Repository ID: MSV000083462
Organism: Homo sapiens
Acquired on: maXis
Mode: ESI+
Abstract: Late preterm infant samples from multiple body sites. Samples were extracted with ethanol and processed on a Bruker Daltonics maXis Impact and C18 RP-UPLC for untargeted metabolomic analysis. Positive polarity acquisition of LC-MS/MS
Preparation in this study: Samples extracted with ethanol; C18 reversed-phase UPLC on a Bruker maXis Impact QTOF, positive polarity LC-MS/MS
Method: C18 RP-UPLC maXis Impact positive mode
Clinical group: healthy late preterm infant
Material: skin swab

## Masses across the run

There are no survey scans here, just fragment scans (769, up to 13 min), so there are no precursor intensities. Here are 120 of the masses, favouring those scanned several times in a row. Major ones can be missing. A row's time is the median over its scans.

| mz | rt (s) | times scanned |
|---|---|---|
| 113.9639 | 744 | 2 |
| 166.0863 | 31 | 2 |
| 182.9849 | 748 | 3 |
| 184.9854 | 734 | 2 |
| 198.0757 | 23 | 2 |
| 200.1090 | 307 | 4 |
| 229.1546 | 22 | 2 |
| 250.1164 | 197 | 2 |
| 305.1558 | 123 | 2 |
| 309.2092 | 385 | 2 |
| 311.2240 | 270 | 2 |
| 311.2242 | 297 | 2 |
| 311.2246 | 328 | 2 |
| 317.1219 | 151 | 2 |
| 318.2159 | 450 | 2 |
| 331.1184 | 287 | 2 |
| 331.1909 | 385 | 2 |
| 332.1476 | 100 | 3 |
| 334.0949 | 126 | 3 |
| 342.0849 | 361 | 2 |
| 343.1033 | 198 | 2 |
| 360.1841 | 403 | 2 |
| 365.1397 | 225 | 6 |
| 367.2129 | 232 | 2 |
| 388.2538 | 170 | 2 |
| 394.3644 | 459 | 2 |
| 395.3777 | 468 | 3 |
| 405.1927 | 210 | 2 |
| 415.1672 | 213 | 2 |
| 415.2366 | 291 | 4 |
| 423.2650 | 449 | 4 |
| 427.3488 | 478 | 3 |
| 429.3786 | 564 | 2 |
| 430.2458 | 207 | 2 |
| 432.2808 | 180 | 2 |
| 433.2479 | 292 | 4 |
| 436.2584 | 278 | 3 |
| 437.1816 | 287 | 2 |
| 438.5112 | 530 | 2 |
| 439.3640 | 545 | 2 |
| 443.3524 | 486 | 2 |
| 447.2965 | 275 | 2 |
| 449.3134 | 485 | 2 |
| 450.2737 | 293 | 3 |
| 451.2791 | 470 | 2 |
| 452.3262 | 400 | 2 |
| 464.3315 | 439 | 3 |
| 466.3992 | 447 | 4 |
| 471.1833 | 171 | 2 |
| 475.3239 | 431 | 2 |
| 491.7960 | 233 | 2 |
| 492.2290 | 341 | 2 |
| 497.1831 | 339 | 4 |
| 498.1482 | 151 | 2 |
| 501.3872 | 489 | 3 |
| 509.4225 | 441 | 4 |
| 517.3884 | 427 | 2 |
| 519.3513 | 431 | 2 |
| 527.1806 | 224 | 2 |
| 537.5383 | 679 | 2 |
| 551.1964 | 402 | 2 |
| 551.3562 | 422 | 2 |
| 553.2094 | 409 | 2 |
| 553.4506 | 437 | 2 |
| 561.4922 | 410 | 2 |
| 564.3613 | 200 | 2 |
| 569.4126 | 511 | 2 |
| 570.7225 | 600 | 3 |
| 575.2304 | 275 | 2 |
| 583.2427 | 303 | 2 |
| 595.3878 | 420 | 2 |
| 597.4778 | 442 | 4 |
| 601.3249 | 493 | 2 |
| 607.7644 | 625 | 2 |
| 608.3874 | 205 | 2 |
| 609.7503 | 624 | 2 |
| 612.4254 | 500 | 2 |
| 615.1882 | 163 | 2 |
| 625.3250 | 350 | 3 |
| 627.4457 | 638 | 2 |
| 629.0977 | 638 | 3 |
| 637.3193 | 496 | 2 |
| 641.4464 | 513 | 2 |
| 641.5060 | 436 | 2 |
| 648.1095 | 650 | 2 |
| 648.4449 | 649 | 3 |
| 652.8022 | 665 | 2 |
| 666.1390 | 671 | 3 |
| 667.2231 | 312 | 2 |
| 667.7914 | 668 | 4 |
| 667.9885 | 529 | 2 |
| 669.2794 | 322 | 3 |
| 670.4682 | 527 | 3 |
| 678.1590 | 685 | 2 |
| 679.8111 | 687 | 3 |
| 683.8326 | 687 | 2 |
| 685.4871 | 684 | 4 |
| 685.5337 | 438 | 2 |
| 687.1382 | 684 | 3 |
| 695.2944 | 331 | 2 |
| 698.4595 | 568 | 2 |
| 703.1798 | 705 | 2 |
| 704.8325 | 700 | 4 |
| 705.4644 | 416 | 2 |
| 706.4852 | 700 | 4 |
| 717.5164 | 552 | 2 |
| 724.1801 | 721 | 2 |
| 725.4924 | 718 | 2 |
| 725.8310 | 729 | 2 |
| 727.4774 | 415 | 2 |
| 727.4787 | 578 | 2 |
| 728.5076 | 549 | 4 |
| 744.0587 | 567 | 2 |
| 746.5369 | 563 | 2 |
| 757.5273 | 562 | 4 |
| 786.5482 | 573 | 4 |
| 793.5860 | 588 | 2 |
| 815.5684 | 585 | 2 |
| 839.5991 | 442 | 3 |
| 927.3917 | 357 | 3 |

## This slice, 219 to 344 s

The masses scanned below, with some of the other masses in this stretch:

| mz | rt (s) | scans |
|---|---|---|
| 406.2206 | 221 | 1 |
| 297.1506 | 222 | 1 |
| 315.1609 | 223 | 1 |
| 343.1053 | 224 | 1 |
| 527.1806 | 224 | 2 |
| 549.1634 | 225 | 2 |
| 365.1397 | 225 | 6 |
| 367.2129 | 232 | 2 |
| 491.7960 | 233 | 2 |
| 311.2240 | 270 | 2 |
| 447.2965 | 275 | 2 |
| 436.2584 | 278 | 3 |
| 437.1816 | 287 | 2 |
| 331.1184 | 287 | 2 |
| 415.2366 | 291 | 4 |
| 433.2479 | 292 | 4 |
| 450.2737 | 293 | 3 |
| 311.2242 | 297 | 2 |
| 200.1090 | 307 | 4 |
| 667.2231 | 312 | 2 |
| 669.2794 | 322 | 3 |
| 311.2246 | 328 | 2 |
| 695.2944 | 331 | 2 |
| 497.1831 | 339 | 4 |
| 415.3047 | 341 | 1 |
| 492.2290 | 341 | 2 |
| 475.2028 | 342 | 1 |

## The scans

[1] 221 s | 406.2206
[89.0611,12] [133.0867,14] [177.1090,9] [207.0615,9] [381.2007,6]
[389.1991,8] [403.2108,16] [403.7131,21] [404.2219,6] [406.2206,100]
Best ion formula, uncertain: C22H32NO6+. The call may need more than this one scan.

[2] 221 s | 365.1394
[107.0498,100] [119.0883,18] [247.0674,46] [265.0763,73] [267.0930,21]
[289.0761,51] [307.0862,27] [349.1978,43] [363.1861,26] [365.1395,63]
Best ion formula, uncertain: C20H22NaO5+. This scan alone may not settle the call. Much of the strong signal is not assigned to this ion.

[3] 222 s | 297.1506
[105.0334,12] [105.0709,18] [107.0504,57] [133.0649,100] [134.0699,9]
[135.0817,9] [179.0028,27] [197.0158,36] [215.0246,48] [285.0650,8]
Likely formula C19H20O3 ([M+H]+, ion C19H21O3+). This scan alone may not settle the call.
Fragment ions: 135.0817 C9H11O+ loss of C10H10O2; 133.0649 C9H9O+ loss of C10H12O2; 107.0504 C7H7O+ loss of C12H14O2; 105.0709 C8H9+ loss of C11H12O3; 105.0334 C7H5O+ loss of C12H16O2
Structure candidates for C19H20O3 [M+H]+, most likely first: acerogenin C, O=C1CCCCc2ccc(O)c(c2)Oc2ccc(cc2)CC1: 0.07; Acerogenin L, O=C1CCCCc2ccc(cc2)Oc2cc(ccc2O)CC1: 0.06; not listed: 0.87

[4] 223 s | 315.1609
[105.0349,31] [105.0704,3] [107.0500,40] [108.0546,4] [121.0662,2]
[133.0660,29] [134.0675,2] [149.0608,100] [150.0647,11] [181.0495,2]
[M+H]+ of C19H22O4; probably Platyphyllonol, O=C(CCc1ccc(O)cc1)CC(O)CCc1ccc(O)cc1 or a near isomer. Class: Diarylheptanoids.
Fragment ions: 149.0608 C9H9O2+ loss of C10H14O2; 133.0660 C9H9O+ loss of C10H14O3; 107.0500 C7H7O+; 105.0349 C7H5O+
Structure candidates for C19H22O4 [M+H]+, most likely first: Platyphyllonol, O=C(CCc1ccc(O)cc1)CC(O)CCc1ccc(O)cc1: 0.23; not listed: 0.77

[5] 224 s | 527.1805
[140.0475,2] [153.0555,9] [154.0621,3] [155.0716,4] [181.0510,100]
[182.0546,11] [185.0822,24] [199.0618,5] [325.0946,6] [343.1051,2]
Tentatively COc1cc(C(=O)OCC2OC(Oc3cc(OC)c(OC)c(OC)c3)C(O)C(O)C2O)cc(OC)c1O or a related isomer (C24H30O13, [M+H]+).
Fragment ions: 325.0946 C15H17O8+; 199.0618 C9H11O5+; 185.0822 C9H13O4+; 181.0510 C9H9O4+; 153.0555 C8H9O3+
Structure candidates for C24H30O13 [M+H]+, most likely first: COc1cc(C(=O)OCC2OC(Oc3cc(OC)c(OC)c(OC)c3)C(O)C(O)C2O)cc(OC)c1O: 0.12; COc1cc(OC)c(OC2OC(COC(=O)c3cc(OC)c(O)c(OC)c3)C(O)C(O)C2O)c(OC)c1 (in silico): 0.04; not listed: 0.84

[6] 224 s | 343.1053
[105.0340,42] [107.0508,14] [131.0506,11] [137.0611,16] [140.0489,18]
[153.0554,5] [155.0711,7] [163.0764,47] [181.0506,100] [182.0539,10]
Tentatively COc1cc(C(=O)OCC2OC(O)C(O)C(O)C2O)cc(OC)c1O or a related isomer (C15H20O10, [M+H-H2O]+).
Fragment ions: 181.0506 C9H9O4+ loss of C6H10O5; 163.0764 C10H11O2+ loss of C5H8O7; 155.0711 C8H11O3+ loss of C7H8O6; 153.0554 C8H9O3+ loss of C7H10O6; 137.0611 C8H9O2+; 131.0506 C9H7O+; 107.0508 C7H7O+; 105.0340 C7H5O+
Structure candidates for C15H20O10 [M+H-H2O]+, most likely first: COc1cc(C(=O)OCC2OC(O)C(O)C(O)C2O)cc(OC)c1O: 0.30; Benzoic acid + 1O, 2MeO, O-Hex, COc1cc(C(=O)OC2OC(CO)C(O)C(O)C2O)cc(OC)c1O: 0.08; COc1cc(C(=O)OC2C(O)OC(CO)C(O)C2O)cc(OC)c1O: 0.05; COc1cc(C(=O)OC2C(O)C(O)OC(CO)C2O)cc(OC)c1O (in silico): 0.04; not listed: 0.53

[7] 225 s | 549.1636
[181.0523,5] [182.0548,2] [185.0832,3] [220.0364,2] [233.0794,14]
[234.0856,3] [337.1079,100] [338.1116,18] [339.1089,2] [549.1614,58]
Elutes with scan 5, and together they fit one molecule, C24H30O13, as [M+H]+ there and [M+Na]+ here. Tentatively COc1cc(C(=O)OCC2OC(Oc3cc(OC)c(OC)c(OC)c3)C(O)C(O)C2O)cc(OC)c1O or a related isomer (C24H30O13, [M+Na]+). Another ion of the same compound would help confirm this.
Fragment ions: 549.1614 C24H30NaO13+ (precursor); 337.1079 C11H22NaO10+

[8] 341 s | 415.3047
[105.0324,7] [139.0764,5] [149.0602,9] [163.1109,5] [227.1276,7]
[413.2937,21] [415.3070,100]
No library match. Ranked ion formulas (unconfirmed): C23H43O6+ 0.62. The first would be C23H42O6 as [M+H]+. Under C23H43O6+: fragment formulas: 227.1276 C12H19O4+, 163.1109 C11H15O+, 149.0602 C9H9O2+, 139.0764 C8H11O2+, 105.0324 C7H5O+.

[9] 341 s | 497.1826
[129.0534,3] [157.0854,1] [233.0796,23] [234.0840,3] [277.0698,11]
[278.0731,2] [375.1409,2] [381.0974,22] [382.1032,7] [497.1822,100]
Likely formula C25H30O9 ([M+Na]+, ion C25H30NaO9+).
Fragment ions: 497.1822 C25H30NaO9+ (precursor); 381.0974 C19H18NaO7+ loss of C6H12O2; 157.0854 C8H13O3+

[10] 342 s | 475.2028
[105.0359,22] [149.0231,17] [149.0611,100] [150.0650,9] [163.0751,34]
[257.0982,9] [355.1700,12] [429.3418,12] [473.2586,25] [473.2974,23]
Elutes with scan 9, and together they fit one molecule, C25H30O9, as [M+Na]+ there and [M+H]+ here. The ion is then C25H31O9+.
Fragment ions: 355.1700 C18H27O7+ loss of C7H4O2; 257.0982 C19H13O+; 163.0751 C10H11O2+; 149.0611 C9H9O2+; 149.0231 C8H5O3+

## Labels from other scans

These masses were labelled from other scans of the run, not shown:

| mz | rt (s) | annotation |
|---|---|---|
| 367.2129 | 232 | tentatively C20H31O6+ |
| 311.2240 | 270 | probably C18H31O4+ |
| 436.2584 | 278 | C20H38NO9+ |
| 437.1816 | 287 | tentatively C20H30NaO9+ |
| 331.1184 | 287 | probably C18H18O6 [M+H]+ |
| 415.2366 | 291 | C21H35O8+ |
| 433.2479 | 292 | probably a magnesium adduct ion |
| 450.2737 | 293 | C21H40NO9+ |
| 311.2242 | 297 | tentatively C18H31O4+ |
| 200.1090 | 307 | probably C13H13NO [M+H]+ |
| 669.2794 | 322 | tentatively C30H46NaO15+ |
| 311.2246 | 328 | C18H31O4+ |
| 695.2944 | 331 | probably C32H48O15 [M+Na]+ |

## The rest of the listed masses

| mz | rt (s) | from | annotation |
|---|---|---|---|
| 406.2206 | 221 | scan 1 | tentatively C22H32NO6+ |
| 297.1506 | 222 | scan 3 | probably C19H20O3 [M+H]+ |
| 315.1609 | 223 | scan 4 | likely Platyphyllonol or an isomer, C19H22O4 [M+H]+ |
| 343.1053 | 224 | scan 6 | tentatively COc1cc(C(=O)OCC2OC(O)C(O)C(O)C2O)cc(OC)c1O or an isomer, C15H20O10 [M+H-H2O]+ |
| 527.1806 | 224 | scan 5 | tentatively COc1cc(C(=O)OCC2OC(Oc3cc(OC)c(OC)c(OC)c3)C(O)C(O)C2O)cc(OC)c1O or an isomer, C24H30O13 [M+H]+ |
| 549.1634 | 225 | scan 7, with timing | probably [M+Na]+ of the molecule that gives 527.1806 (C24H30O13) |
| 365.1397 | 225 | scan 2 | tentatively C20H22NaO5+ (the spectrum may be mixed) |
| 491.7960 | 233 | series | likely an ethoxylated polymer, in a series with steps of C2H4O |
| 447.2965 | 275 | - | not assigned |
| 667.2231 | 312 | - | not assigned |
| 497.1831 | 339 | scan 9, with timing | probably [M+Na]+ of the molecule that gives 475.2028 (C25H30O9) |
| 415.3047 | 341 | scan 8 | not assigned |
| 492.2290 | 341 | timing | probably [M+NH4]+ of the molecule that gives 475.2028 (C25H30O9) |
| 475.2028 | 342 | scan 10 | probably C25H30O9 [M+H]+ |

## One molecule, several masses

- At 224 s, 2 masses probably come from one molecule, tentatively COc1cc(C(=O)OCC2OC(Oc3cc(OC)c(OC)c(OC)c3)C(O)C(O)C2O)cc(OC)c1O or an isomer (C24H30O13): 527.1806 [M+H]+ and 549.1634 [M+Na]+.
- At 342 s, 3 masses probably come from one molecule, C25H30O9: 475.2028 [M+H]+, 497.1831 [M+Na]+ and 492.2290 [M+NH4]+.